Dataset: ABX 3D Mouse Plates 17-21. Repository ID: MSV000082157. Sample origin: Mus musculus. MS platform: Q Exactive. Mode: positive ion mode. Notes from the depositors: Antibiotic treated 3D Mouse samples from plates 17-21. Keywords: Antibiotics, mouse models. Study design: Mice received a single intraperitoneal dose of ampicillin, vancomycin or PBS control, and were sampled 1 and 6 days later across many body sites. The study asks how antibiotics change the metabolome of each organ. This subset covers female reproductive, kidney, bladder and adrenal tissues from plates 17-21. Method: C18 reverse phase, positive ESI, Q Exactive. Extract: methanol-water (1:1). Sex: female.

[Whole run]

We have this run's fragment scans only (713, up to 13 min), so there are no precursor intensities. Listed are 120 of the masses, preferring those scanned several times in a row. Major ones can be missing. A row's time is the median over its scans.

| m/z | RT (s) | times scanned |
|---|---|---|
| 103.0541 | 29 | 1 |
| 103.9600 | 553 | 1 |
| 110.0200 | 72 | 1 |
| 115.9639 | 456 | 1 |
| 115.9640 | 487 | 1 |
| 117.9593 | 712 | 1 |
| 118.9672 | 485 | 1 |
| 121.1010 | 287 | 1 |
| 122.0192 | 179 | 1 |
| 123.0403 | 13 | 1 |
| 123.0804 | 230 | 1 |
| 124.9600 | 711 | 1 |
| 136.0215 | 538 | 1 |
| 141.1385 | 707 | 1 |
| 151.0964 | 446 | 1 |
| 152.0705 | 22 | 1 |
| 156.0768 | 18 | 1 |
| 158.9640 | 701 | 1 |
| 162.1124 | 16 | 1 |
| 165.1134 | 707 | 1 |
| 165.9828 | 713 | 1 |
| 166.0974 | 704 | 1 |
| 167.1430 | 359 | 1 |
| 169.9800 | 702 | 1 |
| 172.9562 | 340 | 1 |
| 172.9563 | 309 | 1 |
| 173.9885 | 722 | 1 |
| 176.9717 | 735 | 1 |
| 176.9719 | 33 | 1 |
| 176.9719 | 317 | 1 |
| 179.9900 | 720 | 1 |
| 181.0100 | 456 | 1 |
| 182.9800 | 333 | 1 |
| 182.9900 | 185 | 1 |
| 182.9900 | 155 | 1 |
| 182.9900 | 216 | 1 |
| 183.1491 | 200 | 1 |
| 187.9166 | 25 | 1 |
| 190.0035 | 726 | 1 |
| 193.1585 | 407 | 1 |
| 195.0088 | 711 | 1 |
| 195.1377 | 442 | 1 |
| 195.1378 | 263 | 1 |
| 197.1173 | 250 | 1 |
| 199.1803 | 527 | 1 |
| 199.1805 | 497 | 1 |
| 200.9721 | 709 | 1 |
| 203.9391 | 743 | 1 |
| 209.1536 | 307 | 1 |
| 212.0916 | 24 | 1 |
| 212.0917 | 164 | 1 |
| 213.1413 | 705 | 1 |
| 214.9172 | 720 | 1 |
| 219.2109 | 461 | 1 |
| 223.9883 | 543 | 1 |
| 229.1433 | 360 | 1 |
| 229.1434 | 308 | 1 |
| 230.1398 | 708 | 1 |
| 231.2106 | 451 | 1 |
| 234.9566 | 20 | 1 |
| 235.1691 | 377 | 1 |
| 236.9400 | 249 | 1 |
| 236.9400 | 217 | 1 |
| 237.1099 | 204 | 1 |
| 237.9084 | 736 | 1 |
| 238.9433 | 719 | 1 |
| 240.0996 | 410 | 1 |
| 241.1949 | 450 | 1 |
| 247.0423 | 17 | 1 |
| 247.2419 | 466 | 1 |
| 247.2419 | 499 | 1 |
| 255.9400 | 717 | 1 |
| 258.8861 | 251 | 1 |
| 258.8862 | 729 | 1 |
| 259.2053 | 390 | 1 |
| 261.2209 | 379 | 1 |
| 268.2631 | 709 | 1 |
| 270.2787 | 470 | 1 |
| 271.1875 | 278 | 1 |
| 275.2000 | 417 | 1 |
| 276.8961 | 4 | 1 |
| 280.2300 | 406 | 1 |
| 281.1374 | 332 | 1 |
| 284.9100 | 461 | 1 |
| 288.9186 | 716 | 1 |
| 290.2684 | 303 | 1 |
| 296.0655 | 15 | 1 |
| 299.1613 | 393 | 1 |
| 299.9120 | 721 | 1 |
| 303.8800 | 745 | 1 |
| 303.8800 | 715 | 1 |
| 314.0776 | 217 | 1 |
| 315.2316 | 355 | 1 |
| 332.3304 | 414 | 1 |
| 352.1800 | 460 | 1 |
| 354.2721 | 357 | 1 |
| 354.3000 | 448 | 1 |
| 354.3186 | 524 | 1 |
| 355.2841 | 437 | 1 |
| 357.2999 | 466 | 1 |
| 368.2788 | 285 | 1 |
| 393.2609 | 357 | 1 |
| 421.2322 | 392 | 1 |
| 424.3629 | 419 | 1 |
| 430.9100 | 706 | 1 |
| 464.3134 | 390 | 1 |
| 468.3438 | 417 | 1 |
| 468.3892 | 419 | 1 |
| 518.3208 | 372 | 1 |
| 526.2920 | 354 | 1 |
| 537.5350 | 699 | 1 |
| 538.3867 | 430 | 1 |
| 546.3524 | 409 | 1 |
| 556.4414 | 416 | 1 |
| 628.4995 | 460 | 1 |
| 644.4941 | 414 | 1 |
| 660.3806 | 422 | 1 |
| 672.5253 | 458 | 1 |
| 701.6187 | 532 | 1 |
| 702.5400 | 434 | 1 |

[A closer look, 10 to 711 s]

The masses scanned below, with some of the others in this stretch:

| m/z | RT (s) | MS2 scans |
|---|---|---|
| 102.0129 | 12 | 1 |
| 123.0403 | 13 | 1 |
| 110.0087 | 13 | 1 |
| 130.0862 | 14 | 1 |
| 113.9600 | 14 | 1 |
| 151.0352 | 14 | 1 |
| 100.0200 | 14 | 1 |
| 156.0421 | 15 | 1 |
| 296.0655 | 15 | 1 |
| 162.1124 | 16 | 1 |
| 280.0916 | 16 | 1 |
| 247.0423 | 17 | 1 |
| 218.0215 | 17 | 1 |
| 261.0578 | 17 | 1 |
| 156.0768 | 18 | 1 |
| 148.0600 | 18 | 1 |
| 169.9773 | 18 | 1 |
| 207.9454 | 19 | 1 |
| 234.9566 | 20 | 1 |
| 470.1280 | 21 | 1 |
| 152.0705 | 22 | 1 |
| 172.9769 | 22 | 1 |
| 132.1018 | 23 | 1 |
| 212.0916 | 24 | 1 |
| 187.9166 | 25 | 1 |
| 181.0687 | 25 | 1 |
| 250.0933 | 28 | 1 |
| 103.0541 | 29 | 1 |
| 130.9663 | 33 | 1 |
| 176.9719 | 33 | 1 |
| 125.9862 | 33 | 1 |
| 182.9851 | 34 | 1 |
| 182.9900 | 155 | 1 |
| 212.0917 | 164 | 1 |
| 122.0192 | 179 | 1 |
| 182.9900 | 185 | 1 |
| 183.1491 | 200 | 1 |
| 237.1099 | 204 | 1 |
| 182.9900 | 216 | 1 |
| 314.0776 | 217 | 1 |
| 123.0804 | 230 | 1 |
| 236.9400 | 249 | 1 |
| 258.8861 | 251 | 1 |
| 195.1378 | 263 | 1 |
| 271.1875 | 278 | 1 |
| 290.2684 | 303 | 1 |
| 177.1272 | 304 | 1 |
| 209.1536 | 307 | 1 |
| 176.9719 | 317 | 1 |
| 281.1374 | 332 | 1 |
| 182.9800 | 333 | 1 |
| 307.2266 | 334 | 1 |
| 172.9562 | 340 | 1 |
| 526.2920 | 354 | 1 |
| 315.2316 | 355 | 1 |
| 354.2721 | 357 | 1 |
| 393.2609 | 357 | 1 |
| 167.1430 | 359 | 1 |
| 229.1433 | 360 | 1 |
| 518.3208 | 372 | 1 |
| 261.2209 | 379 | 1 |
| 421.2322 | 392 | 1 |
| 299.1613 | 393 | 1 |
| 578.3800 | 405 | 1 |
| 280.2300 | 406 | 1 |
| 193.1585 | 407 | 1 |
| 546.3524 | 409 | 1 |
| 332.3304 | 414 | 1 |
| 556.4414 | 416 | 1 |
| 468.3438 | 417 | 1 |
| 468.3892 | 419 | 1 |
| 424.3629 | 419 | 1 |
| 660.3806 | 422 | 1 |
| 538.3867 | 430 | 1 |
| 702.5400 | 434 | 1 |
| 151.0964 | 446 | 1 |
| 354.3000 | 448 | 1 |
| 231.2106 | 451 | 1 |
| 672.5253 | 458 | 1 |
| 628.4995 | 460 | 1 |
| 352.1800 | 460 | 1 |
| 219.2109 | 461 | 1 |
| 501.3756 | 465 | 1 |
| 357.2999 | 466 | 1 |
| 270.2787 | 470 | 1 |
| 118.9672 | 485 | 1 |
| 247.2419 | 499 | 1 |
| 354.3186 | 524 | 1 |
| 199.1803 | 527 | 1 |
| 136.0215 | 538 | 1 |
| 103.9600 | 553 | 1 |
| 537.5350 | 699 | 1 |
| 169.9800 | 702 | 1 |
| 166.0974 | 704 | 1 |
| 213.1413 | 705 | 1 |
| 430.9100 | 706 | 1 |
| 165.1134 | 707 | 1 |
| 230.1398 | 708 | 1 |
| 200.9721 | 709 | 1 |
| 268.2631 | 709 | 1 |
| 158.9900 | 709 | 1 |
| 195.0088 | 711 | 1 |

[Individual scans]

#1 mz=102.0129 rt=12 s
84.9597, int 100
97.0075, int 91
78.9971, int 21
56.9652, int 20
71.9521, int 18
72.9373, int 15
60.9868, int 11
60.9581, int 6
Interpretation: Likely inorganic or metal-containing ion.

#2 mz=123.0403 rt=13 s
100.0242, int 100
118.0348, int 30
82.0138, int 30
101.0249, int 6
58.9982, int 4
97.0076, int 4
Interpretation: Probably not a sample metabolite as such: magnesium adduct ion, MgC4H7N2O+.

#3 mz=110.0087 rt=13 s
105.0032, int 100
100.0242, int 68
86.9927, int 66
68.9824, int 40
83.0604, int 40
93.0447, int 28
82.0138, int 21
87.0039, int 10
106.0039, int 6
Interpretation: Probably not a sample metabolite as such: magnesium adduct ion, MgC3H4NO2+.

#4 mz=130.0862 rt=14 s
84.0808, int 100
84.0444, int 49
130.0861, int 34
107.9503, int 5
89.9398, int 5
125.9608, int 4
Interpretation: Tentatively Pipecolic acid, O=C(O)C1CCCCN1 (C6H11NO2, [M+H]+). Class: Carboxylic acids and derivatives.
Assigned peaks: 84.0444 C4H6NO+ (loss of C2H6O); 84.0808 C5H10N+ (loss of CH2O2); 130.0861 precursor
Structure candidates for C6H11NO2 [M+H]+, most likely first: Pipecolic acid, O=C(O)C1CCCCN1, p=69%; something else, p=31%

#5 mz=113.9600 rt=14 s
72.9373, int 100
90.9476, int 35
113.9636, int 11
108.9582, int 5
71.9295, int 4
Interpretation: Likely inorganic or metal-containing ion.

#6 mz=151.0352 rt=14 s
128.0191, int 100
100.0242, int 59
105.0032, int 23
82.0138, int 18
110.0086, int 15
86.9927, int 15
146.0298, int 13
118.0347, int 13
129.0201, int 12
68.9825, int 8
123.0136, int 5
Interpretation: Probably not a sample metabolite as such: magnesium adduct ion, MgC5H7N2O2+.

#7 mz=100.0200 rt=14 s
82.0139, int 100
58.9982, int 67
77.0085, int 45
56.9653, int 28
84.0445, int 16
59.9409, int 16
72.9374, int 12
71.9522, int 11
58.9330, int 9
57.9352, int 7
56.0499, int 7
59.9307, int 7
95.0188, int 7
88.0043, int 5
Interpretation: Unknown.

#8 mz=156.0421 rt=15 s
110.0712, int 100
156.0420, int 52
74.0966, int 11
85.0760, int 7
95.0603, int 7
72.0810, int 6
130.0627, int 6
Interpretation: Likely inorganic or metal-containing ion. This scan alone may not settle the call.

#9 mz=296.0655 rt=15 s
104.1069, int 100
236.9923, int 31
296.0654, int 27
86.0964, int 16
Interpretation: Likely Glycero-3-phosphocholine, C[N+](C)(C)CCOP(=O)([O-])OCC(O)CO (C8H20NO6P, [M+K]+). Class: Glycerophospholipids.
Assigned peaks: 86.0964 C5H12N+; 104.1069 C5H14NO+ choline; 236.9923 C5H11KO6P+ (*CCOP(=O)([O-])OCC(O)CO); 296.0654 precursor
Structure candidates for C8H20NO6P [M+K]+, most likely first: Glycero-3-phosphocholine, C[N+](C)(C)CCOP(=O)([O-])OCC(O)CO, p=87%; something else, p=13%

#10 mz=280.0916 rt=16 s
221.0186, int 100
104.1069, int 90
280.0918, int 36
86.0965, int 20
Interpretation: Comes out with scan 9, and together they fit one molecule, C8H20NO6P, as [M+K]+ there and [M+Na]+ here. [M+Na]+ of C8H20NO6P: Glycero-3-phosphocholine, C[N+](C)(C)CCOP(=O)([O-])OCC(O)CO.
Assigned peaks: 86.0965 C5H12N+; 104.1069 C5H14NO+ choline; 221.0186 C5H11NaO6P+ (*CCOP(=O)([O-])OCC(O)CO); 280.0918 precursor
Structure candidates for C8H20NO6P [M+Na]+, most likely first: Glycero-3-phosphocholine, C[N+](C)(C)CCOP(=O)([O-])OCC(O)CO, p=98%; something else, p=2%

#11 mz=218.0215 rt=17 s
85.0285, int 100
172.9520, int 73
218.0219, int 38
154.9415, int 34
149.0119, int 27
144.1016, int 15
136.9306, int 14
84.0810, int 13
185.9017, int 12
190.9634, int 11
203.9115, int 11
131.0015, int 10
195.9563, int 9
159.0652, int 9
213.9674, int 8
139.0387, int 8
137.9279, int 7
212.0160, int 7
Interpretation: Best ion formula, uncertain: C9H9KNO3+. Another ion of the same compound would help confirm this.

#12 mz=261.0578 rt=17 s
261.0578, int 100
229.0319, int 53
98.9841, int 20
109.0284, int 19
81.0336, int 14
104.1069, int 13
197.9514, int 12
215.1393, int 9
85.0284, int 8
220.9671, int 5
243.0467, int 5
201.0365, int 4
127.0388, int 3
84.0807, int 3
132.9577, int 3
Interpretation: Likely formula C8H14O8 ([M+Na]+, ion C8H14NaO8+).
Assigned peaks: 81.0336 C5H5O+; 85.0284 C4H5O2+; 109.0284 C6H5O2+; 127.0388 C6H7O3+; 201.0365 C6H10NaO6+ (loss of C2H4O2); 229.0319 C7H10NaO7+ (loss of CH4O); 243.0467 C8H12NaO7+ (loss of H2O); 261.0578 precursor
Structure candidates for C8H14O8 [M+Na]+, most likely first: mucic acid dimethyl ester, COC(=O)C(O)C(O)C(O)C(O)C(=O)OC, p=21%; something else, p=79%

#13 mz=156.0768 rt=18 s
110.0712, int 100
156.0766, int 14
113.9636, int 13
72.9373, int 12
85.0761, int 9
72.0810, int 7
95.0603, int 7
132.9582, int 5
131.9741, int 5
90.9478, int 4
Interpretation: Likely histidine, NC(Cc1c[nH]cn1)C(=O)O (C6H9N3O2, [M+H]+). Class: Carboxylic acids and derivatives.
Assigned peaks: 72.0810 C4H10N+ (loss of C2N2O2); 85.0761 C4H9N2+ (loss of C2HNO2); 95.0603 C5H7N2+ (loss of CH3NO2); 110.0712 C5H8N3+ histidine immonium; 156.0766 precursor
Structure candidates for C6H9N3O2 [M+H]+, most likely first: histidine, NC(Cc1c[nH]cn1)C(=O)O, p=90%; something else, p=10%

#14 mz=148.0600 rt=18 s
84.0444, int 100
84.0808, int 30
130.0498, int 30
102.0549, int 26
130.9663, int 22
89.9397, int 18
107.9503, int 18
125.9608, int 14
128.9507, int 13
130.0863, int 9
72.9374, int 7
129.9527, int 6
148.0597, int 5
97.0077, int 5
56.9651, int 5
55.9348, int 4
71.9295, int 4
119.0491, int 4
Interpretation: Likely glutamic acid, NC(CCC(=O)O)C(=O)O (C5H9NO4, [M+H]+). Class: Carboxylic acids and derivatives. This scan alone may not settle the call.
Assigned peaks: 84.0444 C4H6NO+ (loss of CH2O2 + H2O); 102.0549 C4H8NO2+ (loss of CH2O2); 130.0498 C5H8NO3+ (loss of H2O); 148.0597 precursor
Structure candidates for C5H9NO4 [M+H]+, most likely first: glutamic acid, NC(CCC(=O)O)C(=O)O, p=89%; something else, p=11%

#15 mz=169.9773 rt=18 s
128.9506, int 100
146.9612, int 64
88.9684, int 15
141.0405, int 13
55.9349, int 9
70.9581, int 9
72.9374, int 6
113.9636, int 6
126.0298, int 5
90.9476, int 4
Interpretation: Likely inorganic or metal-containing ion.

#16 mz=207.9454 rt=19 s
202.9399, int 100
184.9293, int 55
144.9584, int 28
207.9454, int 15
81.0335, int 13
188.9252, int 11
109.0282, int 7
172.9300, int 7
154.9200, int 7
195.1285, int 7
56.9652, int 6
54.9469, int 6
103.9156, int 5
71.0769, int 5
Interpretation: Likely inorganic or metal-containing ion.

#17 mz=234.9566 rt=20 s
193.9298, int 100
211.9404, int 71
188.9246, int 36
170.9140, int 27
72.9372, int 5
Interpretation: Likely inorganic or metal-containing ion.

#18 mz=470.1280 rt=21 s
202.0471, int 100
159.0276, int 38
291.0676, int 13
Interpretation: Best ion formula, uncertain: C19H21N5NaO8+.
Assigned peaks: 159.0276 C5H4N4NaO+; 202.0471 C9H9NNaO3+

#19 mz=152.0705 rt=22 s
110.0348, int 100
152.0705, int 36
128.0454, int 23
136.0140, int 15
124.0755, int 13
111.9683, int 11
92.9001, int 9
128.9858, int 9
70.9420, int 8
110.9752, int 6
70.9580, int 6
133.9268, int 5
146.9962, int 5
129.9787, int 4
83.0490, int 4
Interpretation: Ion formula C8H10NO2+; adduct and structure open. This scan alone may not settle the call.

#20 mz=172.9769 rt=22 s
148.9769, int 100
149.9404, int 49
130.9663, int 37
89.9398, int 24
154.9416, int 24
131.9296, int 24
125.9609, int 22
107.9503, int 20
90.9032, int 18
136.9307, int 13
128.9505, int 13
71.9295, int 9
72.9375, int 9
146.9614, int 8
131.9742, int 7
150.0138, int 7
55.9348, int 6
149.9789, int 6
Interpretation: Likely inorganic or metal-containing ion.

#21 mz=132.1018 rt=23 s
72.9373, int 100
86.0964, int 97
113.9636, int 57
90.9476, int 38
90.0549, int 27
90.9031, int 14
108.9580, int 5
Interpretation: Ion formula C6H14NO2+; adduct and structure open. Some main peaks are unassigned, so the spectrum may be mixed.

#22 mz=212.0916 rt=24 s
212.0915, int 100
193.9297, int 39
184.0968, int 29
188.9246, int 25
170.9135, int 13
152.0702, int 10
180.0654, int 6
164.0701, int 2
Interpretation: Precursor loses CO to 184.0968, CH4O to 180.0654, C2H4O2 to 152.0702.

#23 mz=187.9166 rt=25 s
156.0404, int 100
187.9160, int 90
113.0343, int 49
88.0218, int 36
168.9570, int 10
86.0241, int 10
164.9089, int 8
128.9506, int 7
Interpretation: Likely inorganic or metal-containing ion. This scan alone may not settle the call.

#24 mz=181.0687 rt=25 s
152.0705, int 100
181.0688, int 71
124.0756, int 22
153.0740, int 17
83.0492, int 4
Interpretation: Ion formula C9H10NO3+; adduct and structure open. What was isolated is the M+1 isotope of that ion.

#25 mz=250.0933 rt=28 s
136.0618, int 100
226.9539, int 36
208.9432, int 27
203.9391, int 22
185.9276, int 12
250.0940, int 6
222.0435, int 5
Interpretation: Best ion formula, uncertain: C10H12N5O3+. This scan alone may not settle the call.
Assigned peaks: 136.0618 C5H6N5+; 250.0940 precursor
Structure candidates for C10H11N5O3 [M+H]+, most likely first: Nc1ncnc2c1ncn2C1OC(CO)C2OC21, p=10%; 2-(6-aminopurin-9-yl)-5-methylideneoxolane-3,4-diol, C=C1OC(n2cnc3c(N)ncnc32)C(O)C1O, p=4%; 2-(6-aminopurin-9-yl)-5-methyl-2,3-dihydrofuran-3,4-diol, CC1=C(O)C(O)C(n2cnc3c(N)ncnc32)O1, p=3%; something else, p=83%

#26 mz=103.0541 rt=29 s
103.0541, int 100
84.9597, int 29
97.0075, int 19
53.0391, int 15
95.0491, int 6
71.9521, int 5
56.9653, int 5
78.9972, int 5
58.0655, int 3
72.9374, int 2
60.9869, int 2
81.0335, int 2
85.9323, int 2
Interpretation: Ion formula C8H7+; adduct and structure open. Another ion of the same compound would help confirm this.

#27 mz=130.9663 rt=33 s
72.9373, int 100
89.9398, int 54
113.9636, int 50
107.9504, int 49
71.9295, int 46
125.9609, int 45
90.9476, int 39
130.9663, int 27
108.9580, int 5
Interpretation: Likely inorganic or metal-containing ion.

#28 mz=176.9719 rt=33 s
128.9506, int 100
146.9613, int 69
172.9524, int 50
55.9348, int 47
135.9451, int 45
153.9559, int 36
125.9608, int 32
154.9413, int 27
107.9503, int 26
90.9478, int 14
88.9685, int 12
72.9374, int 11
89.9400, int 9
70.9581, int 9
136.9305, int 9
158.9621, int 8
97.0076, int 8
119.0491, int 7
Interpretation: Probably not a sample metabolite as such: iron adduct ion, FeC4H6N2ONa+.

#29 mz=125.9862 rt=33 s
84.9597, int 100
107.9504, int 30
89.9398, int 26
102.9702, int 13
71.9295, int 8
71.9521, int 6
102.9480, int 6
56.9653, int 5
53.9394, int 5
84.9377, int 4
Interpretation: Likely inorganic or metal-containing ion.

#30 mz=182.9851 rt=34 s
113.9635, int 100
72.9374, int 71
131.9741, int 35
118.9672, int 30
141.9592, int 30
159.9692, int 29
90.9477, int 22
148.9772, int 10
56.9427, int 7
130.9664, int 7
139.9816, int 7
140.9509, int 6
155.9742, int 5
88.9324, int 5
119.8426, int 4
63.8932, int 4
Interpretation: Likely inorganic or metal-containing ion.

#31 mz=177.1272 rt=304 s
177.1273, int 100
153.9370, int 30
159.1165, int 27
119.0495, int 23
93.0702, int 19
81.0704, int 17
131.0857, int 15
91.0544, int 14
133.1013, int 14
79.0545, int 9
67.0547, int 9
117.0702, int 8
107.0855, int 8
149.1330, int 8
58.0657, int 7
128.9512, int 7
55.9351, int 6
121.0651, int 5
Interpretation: Ion formula C12H17O+; adduct and structure open.
Assigned peaks: 67.0547 C5H7+; 79.0545 C6H7+ (loss of C6H10O); 81.0704 C6H9+ (loss of C6H8O); 91.0544 C7H7+ (loss of C5H10O); 93.0702 C7H9+ (loss of C5H8O); 107.0855 C8H11+ (loss of C4H6O); 117.0702 C9H9+ (loss of C3H8O); 119.0495 C8H7O+ (loss of C4H10); 121.0651 C8H9O+ (loss of C4H8); 131.0857 C10H11+ (loss of C2H6O); 133.1013 C10H13+ (loss of C2H4O); 149.1330 C11H17+ (loss of CO); 159.1165 C12H15+ (loss of H2O); 177.1273 precursor

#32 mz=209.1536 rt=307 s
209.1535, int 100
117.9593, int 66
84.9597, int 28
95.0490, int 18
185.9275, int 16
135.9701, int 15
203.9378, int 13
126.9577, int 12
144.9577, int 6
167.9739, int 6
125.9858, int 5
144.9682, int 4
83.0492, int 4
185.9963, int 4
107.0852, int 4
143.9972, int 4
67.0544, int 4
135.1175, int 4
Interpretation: Ion formula C13H21O2+; adduct and structure open. This scan alone may not settle the call. Some main peaks are unassigned, so the spectrum may be mixed.

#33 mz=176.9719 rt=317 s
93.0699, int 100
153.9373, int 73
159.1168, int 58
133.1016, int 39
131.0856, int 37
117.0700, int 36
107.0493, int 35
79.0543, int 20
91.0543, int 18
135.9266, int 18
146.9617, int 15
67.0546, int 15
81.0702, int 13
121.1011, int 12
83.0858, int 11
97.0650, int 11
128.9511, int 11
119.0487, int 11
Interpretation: Likely inorganic or metal-containing ion. This scan alone may not settle the call.

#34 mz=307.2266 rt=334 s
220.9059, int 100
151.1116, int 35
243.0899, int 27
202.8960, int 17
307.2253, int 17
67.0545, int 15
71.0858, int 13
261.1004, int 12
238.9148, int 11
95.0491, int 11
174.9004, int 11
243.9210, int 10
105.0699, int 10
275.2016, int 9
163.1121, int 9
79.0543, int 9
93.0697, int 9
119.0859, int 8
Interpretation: Ion formula C19H31O3+; adduct and structure open. This scan alone may not settle the call. Some main peaks are unassigned, so the spectrum may be mixed.

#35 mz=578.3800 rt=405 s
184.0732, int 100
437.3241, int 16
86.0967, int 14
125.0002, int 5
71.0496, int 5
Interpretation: Likely formula C29H56NO8P ([M+H]+, ion C29H57NO8P+). Class: Glycerophospholipids.
Assigned peaks: 71.0496 C4H7O+; 86.0967 C5H12N+; 125.0002 C2H6O4P+; 184.0732 C5H15NO4P+; 437.3241 C26H45O5+

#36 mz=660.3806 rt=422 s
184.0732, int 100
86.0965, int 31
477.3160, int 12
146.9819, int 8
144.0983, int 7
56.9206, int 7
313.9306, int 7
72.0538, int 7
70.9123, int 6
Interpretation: Best ion formula, uncertain: C31H60NNaO10P+.
Assigned peaks: 86.0965 C5H12N+; 146.9819 C2H5NaO4P+

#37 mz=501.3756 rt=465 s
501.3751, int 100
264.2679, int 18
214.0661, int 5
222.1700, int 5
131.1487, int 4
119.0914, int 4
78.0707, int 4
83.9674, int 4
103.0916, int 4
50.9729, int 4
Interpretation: Best ion formula, uncertain: C26H54NaO7+. Another ion of the same compound would help confirm this.

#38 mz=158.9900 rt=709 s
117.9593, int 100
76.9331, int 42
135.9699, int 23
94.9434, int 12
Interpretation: Likely inorganic or metal-containing ion.

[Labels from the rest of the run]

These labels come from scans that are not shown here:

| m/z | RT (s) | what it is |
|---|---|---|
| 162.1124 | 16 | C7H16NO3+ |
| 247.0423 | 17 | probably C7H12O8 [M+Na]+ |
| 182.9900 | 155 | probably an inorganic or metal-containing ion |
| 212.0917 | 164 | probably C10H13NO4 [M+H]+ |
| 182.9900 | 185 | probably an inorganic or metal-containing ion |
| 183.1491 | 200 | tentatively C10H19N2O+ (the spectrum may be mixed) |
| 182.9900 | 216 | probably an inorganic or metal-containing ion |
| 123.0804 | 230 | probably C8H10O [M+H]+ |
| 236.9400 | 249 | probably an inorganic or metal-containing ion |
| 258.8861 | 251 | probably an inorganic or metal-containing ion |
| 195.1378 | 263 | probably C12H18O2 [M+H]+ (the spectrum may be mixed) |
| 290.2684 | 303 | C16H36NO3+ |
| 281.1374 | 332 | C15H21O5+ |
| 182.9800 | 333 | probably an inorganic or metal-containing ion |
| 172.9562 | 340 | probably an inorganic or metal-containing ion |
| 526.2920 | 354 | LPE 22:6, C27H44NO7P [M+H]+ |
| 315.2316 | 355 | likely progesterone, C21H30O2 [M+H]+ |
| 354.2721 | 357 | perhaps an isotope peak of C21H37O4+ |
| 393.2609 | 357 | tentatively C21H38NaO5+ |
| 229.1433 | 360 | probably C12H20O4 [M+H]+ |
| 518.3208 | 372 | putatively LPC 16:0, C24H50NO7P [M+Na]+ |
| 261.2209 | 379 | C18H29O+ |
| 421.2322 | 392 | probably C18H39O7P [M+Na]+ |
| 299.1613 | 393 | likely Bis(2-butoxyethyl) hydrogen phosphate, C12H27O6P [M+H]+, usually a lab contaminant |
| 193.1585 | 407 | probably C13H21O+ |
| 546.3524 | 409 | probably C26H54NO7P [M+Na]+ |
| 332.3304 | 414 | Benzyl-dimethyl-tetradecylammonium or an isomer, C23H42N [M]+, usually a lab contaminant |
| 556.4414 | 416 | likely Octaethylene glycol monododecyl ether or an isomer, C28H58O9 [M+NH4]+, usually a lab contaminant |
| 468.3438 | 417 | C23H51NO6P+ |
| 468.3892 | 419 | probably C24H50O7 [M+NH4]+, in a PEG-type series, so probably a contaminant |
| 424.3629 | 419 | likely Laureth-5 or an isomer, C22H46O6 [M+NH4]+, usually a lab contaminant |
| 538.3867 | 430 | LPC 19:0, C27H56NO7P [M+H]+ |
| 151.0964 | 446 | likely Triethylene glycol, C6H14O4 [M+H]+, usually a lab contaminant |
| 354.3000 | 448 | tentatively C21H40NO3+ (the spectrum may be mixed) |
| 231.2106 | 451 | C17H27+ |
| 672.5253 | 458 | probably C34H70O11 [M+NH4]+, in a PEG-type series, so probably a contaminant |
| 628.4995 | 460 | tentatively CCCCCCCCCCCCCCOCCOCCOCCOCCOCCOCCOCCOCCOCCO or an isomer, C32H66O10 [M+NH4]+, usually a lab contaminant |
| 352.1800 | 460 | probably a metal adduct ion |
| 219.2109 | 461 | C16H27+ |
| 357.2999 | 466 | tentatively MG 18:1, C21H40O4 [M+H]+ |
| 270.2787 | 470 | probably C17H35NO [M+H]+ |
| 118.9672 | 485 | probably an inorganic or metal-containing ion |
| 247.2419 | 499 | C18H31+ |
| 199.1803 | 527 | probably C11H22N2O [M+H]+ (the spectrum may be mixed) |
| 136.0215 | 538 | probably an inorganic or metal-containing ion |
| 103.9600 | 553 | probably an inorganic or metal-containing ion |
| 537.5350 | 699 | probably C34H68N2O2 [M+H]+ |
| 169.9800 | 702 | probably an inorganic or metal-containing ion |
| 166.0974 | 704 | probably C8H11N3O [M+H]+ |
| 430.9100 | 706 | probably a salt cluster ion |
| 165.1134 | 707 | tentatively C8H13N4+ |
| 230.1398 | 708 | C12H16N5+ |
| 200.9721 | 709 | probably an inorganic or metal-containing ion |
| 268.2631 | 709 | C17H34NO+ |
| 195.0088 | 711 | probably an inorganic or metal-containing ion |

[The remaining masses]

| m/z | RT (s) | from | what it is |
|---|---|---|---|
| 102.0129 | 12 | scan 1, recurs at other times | probably an inorganic or metal-containing ion (perhaps background, or a peak's tail) |
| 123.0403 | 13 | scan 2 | probably a magnesium adduct ion |
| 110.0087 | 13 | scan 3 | probably a magnesium adduct ion |
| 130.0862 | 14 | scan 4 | tentatively Pipecolic acid, C6H11NO2 [M+H]+ |
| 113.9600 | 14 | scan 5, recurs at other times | probably an inorganic or metal-containing ion (perhaps background, or a peak's tail) |
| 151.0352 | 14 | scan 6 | probably a magnesium adduct ion |
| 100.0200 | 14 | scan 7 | unassigned |
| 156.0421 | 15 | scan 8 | probably an inorganic or metal-containing ion |
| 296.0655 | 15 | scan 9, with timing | probably [M+K]+ of the molecule that gives 280.0916 (Glycero-3-phosphocholine) |
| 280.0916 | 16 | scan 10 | Glycero-3-phosphocholine, C8H20NO6P [M+Na]+ |
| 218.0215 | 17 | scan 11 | tentatively C9H9KNO3+ |
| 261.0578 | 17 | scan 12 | probably C8H14O8 [M+Na]+ |
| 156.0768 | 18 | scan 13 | likely histidine, C6H9N3O2 [M+H]+ |
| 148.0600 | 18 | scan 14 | likely glutamic acid, C5H9NO4 [M+H]+ |
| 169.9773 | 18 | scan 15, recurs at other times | probably an inorganic or metal-containing ion (perhaps background, or a peak's tail) |
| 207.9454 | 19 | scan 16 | probably an inorganic or metal-containing ion |
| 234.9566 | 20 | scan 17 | probably an inorganic or metal-containing ion |
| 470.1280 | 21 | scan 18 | tentatively C19H21N5NaO8+ |
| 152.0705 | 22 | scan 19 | probably C8H10NO2+ |
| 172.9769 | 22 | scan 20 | probably an inorganic or metal-containing ion |
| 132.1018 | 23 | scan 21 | probably C6H14NO2+ (the spectrum may be mixed) |
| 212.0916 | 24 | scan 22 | unassigned |
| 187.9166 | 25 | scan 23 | probably an inorganic or metal-containing ion |
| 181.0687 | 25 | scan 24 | perhaps an isotope peak of C9H10NO3+ |
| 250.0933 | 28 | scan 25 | tentatively C10H12N5O3+ |
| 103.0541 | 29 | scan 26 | probably C8H7+ |
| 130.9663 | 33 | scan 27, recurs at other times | probably an inorganic or metal-containing ion (perhaps background, or a peak's tail) |
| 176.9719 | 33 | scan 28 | probably an iron adduct ion |
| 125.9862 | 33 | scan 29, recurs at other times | probably an inorganic or metal-containing ion (perhaps background, or a peak's tail) |
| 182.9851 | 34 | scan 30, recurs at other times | probably an inorganic or metal-containing ion (perhaps background, or a peak's tail) |
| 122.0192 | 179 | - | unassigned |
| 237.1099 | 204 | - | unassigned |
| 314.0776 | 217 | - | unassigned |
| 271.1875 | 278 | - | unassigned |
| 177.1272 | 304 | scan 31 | C12H17O+ |
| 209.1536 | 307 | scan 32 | probably C13H21O2+ (the spectrum may be mixed) |
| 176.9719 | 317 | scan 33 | probably an inorganic or metal-containing ion |
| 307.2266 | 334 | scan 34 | probably C19H31O3+ (the spectrum may be mixed) |
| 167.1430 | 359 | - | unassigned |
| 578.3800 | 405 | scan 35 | probably C29H56NO8P [M+H]+ |
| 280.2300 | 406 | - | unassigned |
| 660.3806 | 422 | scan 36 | tentatively C31H60NNaO10P+ |
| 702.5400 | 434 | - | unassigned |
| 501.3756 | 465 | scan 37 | tentatively C26H54NaO7+ |
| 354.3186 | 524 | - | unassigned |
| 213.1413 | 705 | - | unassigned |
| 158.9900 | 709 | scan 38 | probably an inorganic or metal-containing ion |

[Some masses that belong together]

- At 16 s, 2 masses probably come from one molecule, Glycero-3-phosphocholine (C8H20NO6P): 280.0916 [M+Na]+ and 296.0655 [M+K]+.